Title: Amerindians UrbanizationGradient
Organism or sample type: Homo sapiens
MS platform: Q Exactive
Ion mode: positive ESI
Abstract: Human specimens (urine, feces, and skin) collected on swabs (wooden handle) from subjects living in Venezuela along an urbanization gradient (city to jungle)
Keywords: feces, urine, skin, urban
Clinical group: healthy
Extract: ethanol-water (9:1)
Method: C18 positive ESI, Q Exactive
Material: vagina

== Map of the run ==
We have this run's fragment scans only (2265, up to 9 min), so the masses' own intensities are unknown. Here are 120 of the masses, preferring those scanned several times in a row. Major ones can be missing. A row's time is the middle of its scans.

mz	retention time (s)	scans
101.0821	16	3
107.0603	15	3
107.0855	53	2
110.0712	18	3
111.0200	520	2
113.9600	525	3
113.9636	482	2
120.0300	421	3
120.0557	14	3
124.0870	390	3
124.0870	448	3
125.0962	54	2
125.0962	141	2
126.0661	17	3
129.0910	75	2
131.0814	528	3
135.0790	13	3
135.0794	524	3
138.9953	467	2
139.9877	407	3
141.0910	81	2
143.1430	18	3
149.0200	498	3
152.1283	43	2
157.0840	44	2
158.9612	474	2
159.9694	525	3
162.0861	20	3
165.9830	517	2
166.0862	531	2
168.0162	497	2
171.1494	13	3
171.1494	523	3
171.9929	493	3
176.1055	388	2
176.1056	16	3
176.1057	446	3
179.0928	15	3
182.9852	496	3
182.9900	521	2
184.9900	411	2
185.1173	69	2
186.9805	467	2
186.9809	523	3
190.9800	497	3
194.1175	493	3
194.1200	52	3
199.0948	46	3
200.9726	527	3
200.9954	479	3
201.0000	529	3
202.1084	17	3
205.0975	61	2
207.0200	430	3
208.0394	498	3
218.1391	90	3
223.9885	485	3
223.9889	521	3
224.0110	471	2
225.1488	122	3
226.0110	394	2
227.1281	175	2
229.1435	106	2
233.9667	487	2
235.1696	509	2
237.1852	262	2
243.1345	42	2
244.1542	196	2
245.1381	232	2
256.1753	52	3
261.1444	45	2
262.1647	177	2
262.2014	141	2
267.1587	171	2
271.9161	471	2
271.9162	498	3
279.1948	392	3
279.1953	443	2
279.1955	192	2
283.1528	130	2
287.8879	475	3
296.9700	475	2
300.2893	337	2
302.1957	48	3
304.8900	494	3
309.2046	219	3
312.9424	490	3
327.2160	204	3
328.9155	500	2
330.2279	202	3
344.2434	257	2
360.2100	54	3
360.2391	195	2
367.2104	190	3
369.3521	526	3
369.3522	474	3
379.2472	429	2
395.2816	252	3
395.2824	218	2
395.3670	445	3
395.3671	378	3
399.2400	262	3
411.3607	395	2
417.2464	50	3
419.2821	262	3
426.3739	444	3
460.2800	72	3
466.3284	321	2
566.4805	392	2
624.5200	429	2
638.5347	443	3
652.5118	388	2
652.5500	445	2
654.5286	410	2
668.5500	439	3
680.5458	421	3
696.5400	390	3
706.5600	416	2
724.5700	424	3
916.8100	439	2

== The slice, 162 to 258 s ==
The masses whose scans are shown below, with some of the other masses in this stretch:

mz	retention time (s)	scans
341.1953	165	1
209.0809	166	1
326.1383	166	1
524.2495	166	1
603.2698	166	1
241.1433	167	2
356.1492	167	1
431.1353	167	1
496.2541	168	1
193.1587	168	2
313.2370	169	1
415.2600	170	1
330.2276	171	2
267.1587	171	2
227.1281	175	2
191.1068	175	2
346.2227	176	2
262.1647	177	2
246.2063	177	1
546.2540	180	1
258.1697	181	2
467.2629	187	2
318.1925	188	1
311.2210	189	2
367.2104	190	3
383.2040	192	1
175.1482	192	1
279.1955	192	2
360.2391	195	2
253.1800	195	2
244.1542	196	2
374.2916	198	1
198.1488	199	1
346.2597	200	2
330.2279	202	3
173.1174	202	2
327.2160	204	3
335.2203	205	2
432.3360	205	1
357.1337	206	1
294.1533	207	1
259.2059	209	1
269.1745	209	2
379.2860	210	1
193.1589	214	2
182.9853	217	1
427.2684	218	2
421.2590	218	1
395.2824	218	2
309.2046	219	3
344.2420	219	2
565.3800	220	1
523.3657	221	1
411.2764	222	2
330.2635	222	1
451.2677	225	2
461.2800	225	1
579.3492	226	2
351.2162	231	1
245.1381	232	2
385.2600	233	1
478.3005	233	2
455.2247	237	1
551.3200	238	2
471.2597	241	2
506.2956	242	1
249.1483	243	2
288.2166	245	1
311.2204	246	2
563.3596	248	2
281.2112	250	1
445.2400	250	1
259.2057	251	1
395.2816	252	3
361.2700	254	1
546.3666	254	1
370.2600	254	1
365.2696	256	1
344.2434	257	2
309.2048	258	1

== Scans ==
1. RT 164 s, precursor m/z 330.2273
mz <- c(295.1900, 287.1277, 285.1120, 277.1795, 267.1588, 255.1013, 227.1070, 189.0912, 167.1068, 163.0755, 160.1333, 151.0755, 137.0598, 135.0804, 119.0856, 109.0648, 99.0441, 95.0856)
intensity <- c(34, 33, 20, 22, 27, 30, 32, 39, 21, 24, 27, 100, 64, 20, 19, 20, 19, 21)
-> Tentative composition C17H32NO5+. A better scan would help confirm this.
Assigned peaks: 295.1900 C17H27O4+ loss of H2O + NH3 | 277.1795 C17H25O3+ loss of 2 H2O + NH3 | 267.1588 C15H23O4+ | 167.1068 C10H15O2+ | 163.0755 C10H11O2+ | 160.1333 C8H18NO2+ | 151.0755 C9H11O2+ | 137.0598 C8H9O2+ | 135.0804 C9H11O+ | 119.0856 C9H11+ | 109.0648 C7H9O+ | 99.0441 C5H7O2+ | 95.0856 C7H11+

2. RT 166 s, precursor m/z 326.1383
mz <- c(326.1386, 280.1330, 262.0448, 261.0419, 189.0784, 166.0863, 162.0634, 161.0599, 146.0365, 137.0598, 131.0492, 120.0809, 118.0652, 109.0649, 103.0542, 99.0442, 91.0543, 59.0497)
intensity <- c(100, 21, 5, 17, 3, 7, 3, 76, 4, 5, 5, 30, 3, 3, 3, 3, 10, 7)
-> Ion C19H20NO4+, likely [M+H]+ of C19H19NO4; structure open.
Assigned peaks: 326.1386 C19H20NO4+ (precursor) | 280.1330 C18H18NO2+ loss of CH2O2 | 166.0863 C9H12NO2+ | 161.0599 C10H9O2+ | 137.0598 C8H9O2+ | 131.0492 C9H7O+ | 120.0809 C8H10N+ | 99.0442 C5H7O2+ | 91.0543 C7H7+ | 59.0497 C3H7O+

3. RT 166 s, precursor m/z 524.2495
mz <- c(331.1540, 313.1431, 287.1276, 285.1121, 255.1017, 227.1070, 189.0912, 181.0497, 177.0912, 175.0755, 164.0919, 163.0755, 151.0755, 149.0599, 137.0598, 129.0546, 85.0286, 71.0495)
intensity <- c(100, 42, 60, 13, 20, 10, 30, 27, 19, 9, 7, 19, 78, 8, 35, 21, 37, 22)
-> Tentatively COc1ccc(C2Oc3c(OC)cc(CCCO)cc3C2COC2OC(C)C(O)C(O)C2O)cc1O or a related isomer (C26H34O10, [M+NH4]+).
Assigned peaks: 331.1540 C19H23O5+ | 313.1431 C19H21O4+ | 287.1276 C17H19O4+ | 285.1121 C17H17O4+ | 255.1017 C16H15O3+ | 227.1070 C15H15O2+ | 189.0912 C12H13O2+ | 181.0497 C9H9O4+ | 177.0912 C11H13O2+ | 175.0755 C11H11O2+ | 164.0919 C6H14NO4+ | 163.0755 C10H11O2+ | 151.0755 C9H11O2+ | 149.0599 C9H9O2+ | 137.0598 C8H9O2+ | 129.0546 C6H9O3+ | 85.0286 C4H5O2+ | 71.0495 C4H7O+

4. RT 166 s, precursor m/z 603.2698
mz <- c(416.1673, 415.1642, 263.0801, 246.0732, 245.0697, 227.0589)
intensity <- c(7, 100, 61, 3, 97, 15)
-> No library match. Candidate ion formulas, none certain: C34H39N2O8+, score 0.08.

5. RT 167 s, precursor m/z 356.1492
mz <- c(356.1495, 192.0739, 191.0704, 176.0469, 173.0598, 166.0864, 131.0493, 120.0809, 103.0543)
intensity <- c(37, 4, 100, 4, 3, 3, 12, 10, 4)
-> Composition C20H22NO5+; not identified further.
Assigned peaks: 356.1495 C20H22NO5+ (precursor) | 191.0704 C11H11O3+ | 131.0493 C9H7O+ | 120.0809 C8H10N+

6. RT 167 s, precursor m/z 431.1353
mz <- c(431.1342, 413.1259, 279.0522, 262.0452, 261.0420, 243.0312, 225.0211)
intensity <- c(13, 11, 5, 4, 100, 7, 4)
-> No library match. Candidate ion formulas, none certain: C23H19N4O5+, score 0.45. Neutral losses: H2O to 413.1259.

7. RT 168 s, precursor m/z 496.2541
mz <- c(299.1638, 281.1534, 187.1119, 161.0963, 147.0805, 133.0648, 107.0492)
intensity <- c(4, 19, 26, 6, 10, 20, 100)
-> Tentatively OCC1OC(OC(CCc2ccc(O)cc2)CC(O)CCc2ccc(O)cc2)C(O)C(O)C1O or a related isomer (C25H34O9, [M+NH4]+).
Assigned peaks: 187.1119 C13H15O+ | 161.0963 C11H13O+ | 147.0805 C10H11O+ | 133.0648 C9H9O+ | 107.0492 C7H7O+

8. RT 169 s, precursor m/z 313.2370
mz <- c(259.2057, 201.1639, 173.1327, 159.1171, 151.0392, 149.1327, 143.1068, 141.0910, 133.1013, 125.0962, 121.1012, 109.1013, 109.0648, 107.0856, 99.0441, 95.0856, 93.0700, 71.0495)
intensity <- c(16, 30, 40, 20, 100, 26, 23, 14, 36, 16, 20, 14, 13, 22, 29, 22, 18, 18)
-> Tentative composition C18H33O4+.
Assigned peaks: 259.2057 C18H27O+ loss of 3 H2O | 201.1639 C15H21+ | 159.1171 C12H15+ | 149.1327 C11H17+ | 143.1068 C8H15O2+ | 141.0910 C8H13O2+ | 109.1013 C8H13+ | 109.0648 C7H9O+ | 107.0856 C8H11+ | 99.0441 C5H7O2+ | 95.0856 C7H11+ | 93.0700 C7H9+ | 71.0495 C4H7O+

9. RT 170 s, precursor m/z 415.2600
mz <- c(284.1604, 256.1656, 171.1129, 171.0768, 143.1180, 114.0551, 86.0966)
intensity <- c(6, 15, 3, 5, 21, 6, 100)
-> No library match. No formula scored well. Fragments with one fitting formula: 114.0551 C5H8NO2+, 86.0966 C5H12N+.

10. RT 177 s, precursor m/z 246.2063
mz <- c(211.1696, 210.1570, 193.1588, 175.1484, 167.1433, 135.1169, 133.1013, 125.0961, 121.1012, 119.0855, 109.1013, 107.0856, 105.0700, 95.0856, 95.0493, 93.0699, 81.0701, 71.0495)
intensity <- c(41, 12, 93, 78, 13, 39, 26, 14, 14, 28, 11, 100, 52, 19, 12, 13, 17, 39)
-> Ion C13H28NO3+, likely [M+NH4]+ of C13H24O3; structure open.
Assigned peaks: 211.1696 C13H23O2+ loss of H2O + NH3 | 193.1588 C13H21O+ loss of 2 H2O + NH3 | 175.1484 C13H19+ | 167.1433 C11H19O+ | 135.1169 C10H15+ | 119.0855 C9H11+ | 109.1013 C8H13+ | 107.0856 C8H11+ | 105.0700 C8H9+ | 95.0856 C7H11+ | 95.0493 C6H7O+ | 93.0699 C7H9+ | 81.0701 C6H9+ | 71.0495 C4H7O+

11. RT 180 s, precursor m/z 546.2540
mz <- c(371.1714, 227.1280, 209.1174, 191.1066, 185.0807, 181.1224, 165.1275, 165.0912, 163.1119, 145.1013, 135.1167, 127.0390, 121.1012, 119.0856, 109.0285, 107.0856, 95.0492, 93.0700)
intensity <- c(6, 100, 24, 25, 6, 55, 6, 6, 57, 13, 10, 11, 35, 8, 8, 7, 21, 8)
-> Ion C25H40NO12+, likely [M+NH4]+ of C25H36O12; structure open.
Assigned peaks: 371.1714 C18H27O8+ | 227.1280 C12H19O4+ | 209.1174 C12H17O3+ | 191.1066 C12H15O2+ | 185.0807 C9H13O4+ | 181.1224 C11H17O2+ | 165.1275 C11H17O+ | 165.0912 C10H13O2+ | 163.1119 C11H15O+ | 145.1013 C11H13+ | 135.1167 C10H15+ | 127.0390 C6H7O3+ | 119.0856 C9H11+ | 109.0285 C6H5O2+ | 107.0856 C8H11+ | 95.0492 C6H7O+ | 93.0700 C7H9+

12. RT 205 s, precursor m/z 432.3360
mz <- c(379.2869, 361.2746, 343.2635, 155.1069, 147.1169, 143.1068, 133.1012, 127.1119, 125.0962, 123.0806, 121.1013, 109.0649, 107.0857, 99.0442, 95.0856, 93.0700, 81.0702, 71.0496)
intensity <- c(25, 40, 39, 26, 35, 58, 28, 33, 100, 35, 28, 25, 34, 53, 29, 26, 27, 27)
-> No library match. No formula scored well. Fragments with one fitting formula: 155.1069 C9H15O2+, 147.1169 C11H15+, 143.1068 C8H15O2+, 127.1119 C8H15O+, 109.0649 C7H9O+, 107.0857 C8H11+, 99.0442 C5H7O2+, 95.0856 C7H11+, 93.0700 C7H9+, 81.0702 C6H9+, 71.0496 C4H7O+.

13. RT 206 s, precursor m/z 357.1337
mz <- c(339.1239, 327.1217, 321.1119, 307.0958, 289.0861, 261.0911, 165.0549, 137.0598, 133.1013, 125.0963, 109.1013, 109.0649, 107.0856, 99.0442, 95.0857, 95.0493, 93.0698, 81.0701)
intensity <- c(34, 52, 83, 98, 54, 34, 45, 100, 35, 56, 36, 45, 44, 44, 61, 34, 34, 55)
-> Composition C20H21O6+; not identified further.
Assigned peaks: 339.1239 C20H19O5+ loss of H2O | 327.1217 C19H19O5+ loss of CH2O | 321.1119 C20H17O4+ loss of 2 H2O | 307.0958 C19H15O4+ | 289.0861 C19H13O3+ | 261.0911 C18H13O2+ | 165.0549 C9H9O3+ | 137.0598 C8H9O2+ | 109.1013 C8H13+ | 109.0649 C7H9O+ | 107.0856 C8H11+ | 99.0442 C5H7O2+ | 95.0857 C7H11+ | 95.0493 C6H7O+ | 93.0698 C7H9+ | 81.0701 C6H9+

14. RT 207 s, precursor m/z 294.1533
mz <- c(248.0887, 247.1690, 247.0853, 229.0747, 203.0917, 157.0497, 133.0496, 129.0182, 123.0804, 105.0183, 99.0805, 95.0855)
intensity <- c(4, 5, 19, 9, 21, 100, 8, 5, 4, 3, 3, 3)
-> Likely Triethyl citrate, CCOC(=O)CC(O)(CC(=O)OCC)C(=O)OCC (C12H20O7, [M+NH4]+).
Ranked candidates for C12H20O7 [M+NH4]+: Triethyl citrate, CCOC(=O)CC(O)(CC(=O)OCC)C(=O)OCC: 81% | none of these: 19%
Assigned peaks: 203.0917 C9H15O5+ loss of C3H9NO2 | 157.0497 C7H9O4+ | 133.0496 C5H9O4+ | 129.0182 C5H5O4+

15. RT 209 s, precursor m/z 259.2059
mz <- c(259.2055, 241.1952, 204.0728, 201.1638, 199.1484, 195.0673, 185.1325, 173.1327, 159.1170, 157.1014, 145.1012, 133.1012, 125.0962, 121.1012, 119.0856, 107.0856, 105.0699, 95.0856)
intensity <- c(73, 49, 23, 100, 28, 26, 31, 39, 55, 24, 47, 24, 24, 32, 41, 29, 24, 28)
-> Composition C18H27O+; not identified further.
Assigned peaks: 259.2055 C18H27O+ (precursor) | 241.1952 C18H25+ loss of H2O | 201.1638 C15H21+ loss of C3H6O | 199.1484 C15H19+ loss of C3H8O | 185.1325 C14H17+ loss of C4H10O | 173.1327 C13H17+ loss of C5H10O | 159.1170 C12H15+ | 157.1014 C12H13+ | 145.1012 C11H13+ | 119.0856 C9H11+ | 107.0856 C8H11+ | 105.0699 C8H9+ | 95.0856 C7H11+

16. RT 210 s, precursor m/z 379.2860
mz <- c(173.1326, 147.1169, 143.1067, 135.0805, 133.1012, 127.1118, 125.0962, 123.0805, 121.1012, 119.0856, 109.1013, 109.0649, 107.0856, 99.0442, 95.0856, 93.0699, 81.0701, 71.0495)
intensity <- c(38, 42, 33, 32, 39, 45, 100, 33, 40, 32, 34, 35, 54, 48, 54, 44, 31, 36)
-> Level 3: related to the [M+H]+ ion of Grindelic acid, CC1=CCC2C(C)(C)CCCC2(C)C12CCC(C)(CC(=O)O)O2, with +C3H6O (+58.0419 Da). So [M+H]+ of C23H38O4. Treat the relationship as a lead only.
Assigned peaks: 173.1326 C13H17+ | 147.1169 C11H15+ | 143.1067 C8H15O2+ | 127.1118 C8H15O+ | 119.0856 C9H11+ | 109.1013 C8H13+ | 107.0856 C8H11+ | 95.0856 C7H11+ | 93.0699 C7H9+ | 81.0701 C6H9+ | 71.0495 C4H7O+

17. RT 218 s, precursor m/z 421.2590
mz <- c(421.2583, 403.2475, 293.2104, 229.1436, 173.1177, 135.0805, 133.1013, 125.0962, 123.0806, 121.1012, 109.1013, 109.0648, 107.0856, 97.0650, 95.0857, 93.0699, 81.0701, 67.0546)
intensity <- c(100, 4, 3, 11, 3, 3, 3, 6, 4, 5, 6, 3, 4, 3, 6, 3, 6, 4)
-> Tentative composition C24H37O6+. Another ion of the same compound would help confirm this.
Assigned peaks: 421.2583 C24H37O6+ (precursor) | 403.2475 C24H35O5+ loss of H2O | 293.2104 C18H29O3+ | 229.1436 C12H21O4+ | 173.1177 C9H17O3+ | 135.0805 C9H11O+ | 109.1013 C8H13+ | 109.0648 C7H9O+ | 107.0856 C8H11+ | 97.0650 C6H9O+ | 95.0857 C7H11+ | 93.0699 C7H9+ | 81.0701 C6H9+ | 67.0546 C5H7+

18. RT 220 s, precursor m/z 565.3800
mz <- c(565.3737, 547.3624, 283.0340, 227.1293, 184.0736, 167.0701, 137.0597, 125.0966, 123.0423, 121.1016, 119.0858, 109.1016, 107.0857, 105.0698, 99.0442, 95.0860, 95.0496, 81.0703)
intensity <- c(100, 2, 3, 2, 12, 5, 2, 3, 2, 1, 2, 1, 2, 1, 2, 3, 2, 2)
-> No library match. No formula scored well. Fragments with one fitting formula: 119.0858 C9H11+, 109.1016 C8H13+, 107.0857 C8H11+, 105.0698 C8H9+, 99.0442 C5H7O2+, 95.0860 C7H11+, 95.0496 C6H7O+, 81.0703 C6H9+.

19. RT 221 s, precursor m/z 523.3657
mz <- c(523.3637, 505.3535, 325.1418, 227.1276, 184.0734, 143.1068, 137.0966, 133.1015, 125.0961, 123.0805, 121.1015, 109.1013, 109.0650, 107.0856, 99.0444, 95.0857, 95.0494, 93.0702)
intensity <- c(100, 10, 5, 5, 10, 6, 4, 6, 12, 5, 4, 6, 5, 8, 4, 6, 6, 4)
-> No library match. No formula scored well. Neutral losses: H2O to 505.3535. Fragments with one fitting formula: 137.0966 C9H13O+, 109.1013 C8H13+, 109.0650 C7H9O+, 107.0856 C8H11+, 99.0444 C5H7O2+, 95.0857 C7H11+, 95.0494 C6H7O+, 93.0702 C7H9+.

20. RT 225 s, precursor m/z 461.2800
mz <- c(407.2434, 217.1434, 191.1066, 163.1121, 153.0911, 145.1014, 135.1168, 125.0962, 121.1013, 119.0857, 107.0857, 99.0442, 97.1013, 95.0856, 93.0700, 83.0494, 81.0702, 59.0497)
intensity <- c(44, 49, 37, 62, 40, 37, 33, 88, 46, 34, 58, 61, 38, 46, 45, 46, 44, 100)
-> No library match. Candidate ion formulas, none certain: C21H41N4O5S+, score 0.32. Fragments with one fitting formula: 163.1121 C11H15O+, 145.1014 C11H13+, 135.1168 C10H15+, 119.0857 C9H11+, 107.0857 C8H11+, 99.0442 C5H7O2+, 97.1013 C7H13+, 95.0856 C7H11+, 93.0700 C7H9+, 83.0494 C5H7O+, 81.0702 C6H9+, 59.0497 C3H7O+.

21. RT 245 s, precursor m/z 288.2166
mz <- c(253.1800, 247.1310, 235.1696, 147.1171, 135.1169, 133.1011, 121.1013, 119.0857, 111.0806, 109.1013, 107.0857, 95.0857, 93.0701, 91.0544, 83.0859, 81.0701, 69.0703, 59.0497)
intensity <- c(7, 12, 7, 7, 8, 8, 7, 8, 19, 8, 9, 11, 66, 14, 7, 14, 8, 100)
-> Composition C15H30NO4+; not identified further.
Assigned peaks: 253.1800 C15H25O3+ loss of H2O + NH3 | 235.1696 C15H23O2+ loss of 2 H2O + NH3 | 147.1171 C11H15+ | 135.1169 C10H15+ | 119.0857 C9H11+ | 111.0806 C7H11O+ | 109.1013 C8H13+ | 107.0857 C8H11+ | 95.0857 C7H11+ | 93.0701 C7H9+ | 91.0544 C7H7+ | 83.0859 C6H11+ | 81.0701 C6H9+ | 69.0703 C5H9+ | 59.0497 C3H7O+

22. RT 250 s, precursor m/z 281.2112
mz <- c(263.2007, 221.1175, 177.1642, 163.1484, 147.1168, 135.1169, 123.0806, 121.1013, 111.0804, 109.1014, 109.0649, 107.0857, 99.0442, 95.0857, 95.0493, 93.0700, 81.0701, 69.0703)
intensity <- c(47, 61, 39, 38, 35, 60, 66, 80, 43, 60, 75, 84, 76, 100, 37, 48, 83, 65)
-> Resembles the [M+H-H2O]+ spectrum of FA 16:1 (m/z 237.2213); the precursor differs by +CO2. That gives C17H29O3+. The link is tentative.
Assigned peaks: 263.2007 C17H27O2+ loss of H2O | 177.1642 C13H21+ | 163.1484 C12H19+ | 135.1169 C10H15+ | 111.0804 C7H11O+ | 109.1014 C8H13+ | 107.0857 C8H11+ | 99.0442 C5H7O2+ | 95.0857 C7H11+ | 93.0700 C7H9+ | 81.0701 C6H9+ | 69.0703 C5H9+

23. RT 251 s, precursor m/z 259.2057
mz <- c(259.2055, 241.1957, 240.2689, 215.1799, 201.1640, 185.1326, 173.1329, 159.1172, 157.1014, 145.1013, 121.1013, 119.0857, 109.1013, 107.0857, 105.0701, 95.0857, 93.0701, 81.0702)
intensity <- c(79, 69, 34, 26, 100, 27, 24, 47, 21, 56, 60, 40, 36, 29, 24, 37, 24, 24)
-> Composition C18H27O+; not identified further.
Assigned peaks: 259.2055 C18H27O+ (precursor) | 241.1957 C18H25+ loss of H2O | 215.1799 C16H23+ loss of C2H4O | 201.1640 C15H21+ loss of C3H6O | 185.1326 C14H17+ loss of C4H10O | 173.1329 C13H17+ loss of C5H10O | 159.1172 C12H15+ | 157.1014 C12H13+ | 145.1013 C11H13+ | 119.0857 C9H11+ | 109.1013 C8H13+ | 107.0857 C8H11+ | 105.0701 C8H9+ | 95.0857 C7H11+ | 93.0701 C7H9+ | 81.0702 C6H9+

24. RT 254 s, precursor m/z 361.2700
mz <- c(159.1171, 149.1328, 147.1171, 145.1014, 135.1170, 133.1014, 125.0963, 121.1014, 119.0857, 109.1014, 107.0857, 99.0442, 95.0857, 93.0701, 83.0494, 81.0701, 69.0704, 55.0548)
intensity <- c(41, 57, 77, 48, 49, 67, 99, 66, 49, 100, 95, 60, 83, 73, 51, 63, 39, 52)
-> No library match. No formula scored well. Fragments with one fitting formula: 159.1171 C12H15+, 149.1328 C11H17+, 147.1171 C11H15+, 145.1014 C11H13+, 135.1170 C10H15+, 119.0857 C9H11+, 109.1014 C8H13+, 107.0857 C8H11+, 99.0442 C5H7O2+, 95.0857 C7H11+, 93.0701 C7H9+, 83.0494 C5H7O+, 81.0701 C6H9+, 69.0704 C5H9+, 55.0548 C4H7+.

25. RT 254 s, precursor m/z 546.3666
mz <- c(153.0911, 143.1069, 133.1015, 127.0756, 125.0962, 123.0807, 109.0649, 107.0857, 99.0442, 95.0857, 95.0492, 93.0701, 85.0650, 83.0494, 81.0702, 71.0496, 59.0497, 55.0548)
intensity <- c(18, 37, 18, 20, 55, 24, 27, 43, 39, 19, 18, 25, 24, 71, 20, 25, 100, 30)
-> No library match. Candidate ion formulas, none certain: C28H52NO9+, score 0.16. Fragments with one fitting formula: 143.1069 C8H15O2+, 127.0756 C7H11O2+, 109.0649 C7H9O+, 107.0857 C8H11+, 99.0442 C5H7O2+, 95.0857 C7H11+, 95.0492 C6H7O+, 93.0701 C7H9+, 85.0650 C5H9O+, 83.0494 C5H7O+, 81.0702 C6H9+, 71.0496 C4H7O+, 59.0497 C3H7O+, 55.0548 C4H7+.

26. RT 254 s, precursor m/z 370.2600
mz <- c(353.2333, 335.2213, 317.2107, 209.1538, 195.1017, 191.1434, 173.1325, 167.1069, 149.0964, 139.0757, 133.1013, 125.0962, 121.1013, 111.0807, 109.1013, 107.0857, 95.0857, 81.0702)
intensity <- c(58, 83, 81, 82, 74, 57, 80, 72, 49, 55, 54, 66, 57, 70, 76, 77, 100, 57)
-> Ion C20H36NO5+, likely [M+NH4]+ of C20H32O5; structure open.
Assigned peaks: 353.2333 C20H33O5+ loss of NH3 | 335.2213 C20H31O4+ loss of H2O + NH3 | 317.2107 C20H29O3+ loss of 2 H2O + NH3 | 209.1538 C13H21O2+ | 195.1017 C11H15O3+ | 191.1434 C13H19O+ | 173.1325 C13H17+ | 167.1069 C10H15O2+ | 149.0964 C10H13O+ | 139.0757 C8H11O2+ | 111.0807 C7H11O+ | 109.1013 C8H13+ | 107.0857 C8H11+ | 95.0857 C7H11+ | 81.0702 C6H9+

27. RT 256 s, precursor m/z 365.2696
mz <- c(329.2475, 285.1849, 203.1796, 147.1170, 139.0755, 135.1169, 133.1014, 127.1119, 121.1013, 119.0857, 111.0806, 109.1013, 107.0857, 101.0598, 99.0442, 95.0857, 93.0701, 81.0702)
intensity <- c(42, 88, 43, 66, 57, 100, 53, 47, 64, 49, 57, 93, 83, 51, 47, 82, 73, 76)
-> Ion C22H37O4+, likely [M+H]+ of C22H36O4; structure open.
Assigned peaks: 329.2475 C22H33O2+ loss of 2 H2O | 285.1849 C19H25O2+ | 203.1796 C15H23+ | 147.1170 C11H15+ | 139.0755 C8H11O2+ | 135.1169 C10H15+ | 127.1119 C8H15O+ | 119.0857 C9H11+ | 111.0806 C7H11O+ | 109.1013 C8H13+ | 107.0857 C8H11+ | 101.0598 C5H9O2+ | 99.0442 C5H7O2+ | 95.0857 C7H11+ | 93.0701 C7H9+ | 81.0702 C6H9+

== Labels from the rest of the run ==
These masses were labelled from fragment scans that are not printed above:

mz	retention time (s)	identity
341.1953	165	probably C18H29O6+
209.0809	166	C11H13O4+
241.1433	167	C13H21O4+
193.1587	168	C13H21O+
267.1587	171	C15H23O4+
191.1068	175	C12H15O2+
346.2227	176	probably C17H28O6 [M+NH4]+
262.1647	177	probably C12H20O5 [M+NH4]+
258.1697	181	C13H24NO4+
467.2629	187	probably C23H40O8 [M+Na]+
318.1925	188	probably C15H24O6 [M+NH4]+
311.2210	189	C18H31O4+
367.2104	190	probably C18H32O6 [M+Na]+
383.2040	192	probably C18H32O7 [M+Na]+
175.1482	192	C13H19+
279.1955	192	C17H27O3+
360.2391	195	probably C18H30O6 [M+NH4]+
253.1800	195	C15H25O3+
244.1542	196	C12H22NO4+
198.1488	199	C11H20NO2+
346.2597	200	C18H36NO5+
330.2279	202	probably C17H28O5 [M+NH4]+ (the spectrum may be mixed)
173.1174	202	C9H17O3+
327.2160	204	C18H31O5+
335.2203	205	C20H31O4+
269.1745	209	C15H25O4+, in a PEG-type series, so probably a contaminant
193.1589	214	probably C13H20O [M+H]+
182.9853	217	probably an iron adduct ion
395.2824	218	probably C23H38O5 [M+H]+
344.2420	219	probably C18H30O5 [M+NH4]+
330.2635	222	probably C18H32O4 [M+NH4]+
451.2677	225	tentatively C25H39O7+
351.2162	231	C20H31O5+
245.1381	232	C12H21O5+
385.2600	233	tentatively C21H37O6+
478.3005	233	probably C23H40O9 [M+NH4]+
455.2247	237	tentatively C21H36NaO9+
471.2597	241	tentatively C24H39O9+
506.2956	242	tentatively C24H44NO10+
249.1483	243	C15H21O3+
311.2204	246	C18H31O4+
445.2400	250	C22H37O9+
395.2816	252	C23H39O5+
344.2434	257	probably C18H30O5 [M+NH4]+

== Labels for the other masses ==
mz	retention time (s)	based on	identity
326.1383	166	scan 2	probably C19H19NO4 [M+H]+
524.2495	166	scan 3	tentatively COc1ccc(C2Oc3c(OC)cc(CCCO)cc3C2COC2OC(C)C(O)C(O)C2O)cc1O or an isomer, C26H34O10 [M+NH4]+
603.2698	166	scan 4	unlabelled
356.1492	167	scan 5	C20H22NO5+
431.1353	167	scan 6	unlabelled
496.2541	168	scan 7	tentatively OCC1OC(OC(CCc2ccc(O)cc2)CC(O)CCc2ccc(O)cc2)C(O)C(O)C1O or an isomer, C25H34O9 [M+NH4]+
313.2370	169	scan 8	tentatively C18H33O4+
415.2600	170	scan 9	unlabelled
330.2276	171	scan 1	tentatively C17H32NO5+
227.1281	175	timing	probably [M+H-H2O]+ of the molecule that gives 262.1647 (C12H20O5)
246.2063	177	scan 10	probably C13H24O3 [M+NH4]+
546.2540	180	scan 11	probably C25H36O12 [M+NH4]+
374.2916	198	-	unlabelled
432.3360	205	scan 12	unlabelled
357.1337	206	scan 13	C20H21O6+
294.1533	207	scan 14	likely Triethyl citrate, C12H20O7 [M+NH4]+, usually a lab contaminant
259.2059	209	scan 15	C18H27O+
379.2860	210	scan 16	probably C23H38O4 [M+H]+
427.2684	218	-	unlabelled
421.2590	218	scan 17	tentatively C24H37O6+
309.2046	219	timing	probably [M+H-H2O]+ of the molecule that gives 344.2420 (C18H30O5)
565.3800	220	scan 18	unlabelled
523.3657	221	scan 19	unlabelled
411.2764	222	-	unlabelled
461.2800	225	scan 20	unlabelled
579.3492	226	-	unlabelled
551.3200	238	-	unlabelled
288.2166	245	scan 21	C15H30NO4+
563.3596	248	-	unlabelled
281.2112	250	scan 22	C17H29O3+
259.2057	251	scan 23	C18H27O+
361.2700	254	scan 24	unlabelled
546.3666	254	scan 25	unlabelled
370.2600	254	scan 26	probably C20H32O5 [M+NH4]+
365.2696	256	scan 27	probably C22H36O4 [M+H]+
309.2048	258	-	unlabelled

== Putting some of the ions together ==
- At 177 s, 2 masses probably come from one molecule, C12H20O5: 262.1647 [M+NH4]+ and 227.1281 [M+H-H2O]+.
- At 219 s, 2 masses probably come from one molecule, C18H30O5: 344.2420 [M+NH4]+ and 309.2046 [M+H-H2O]+.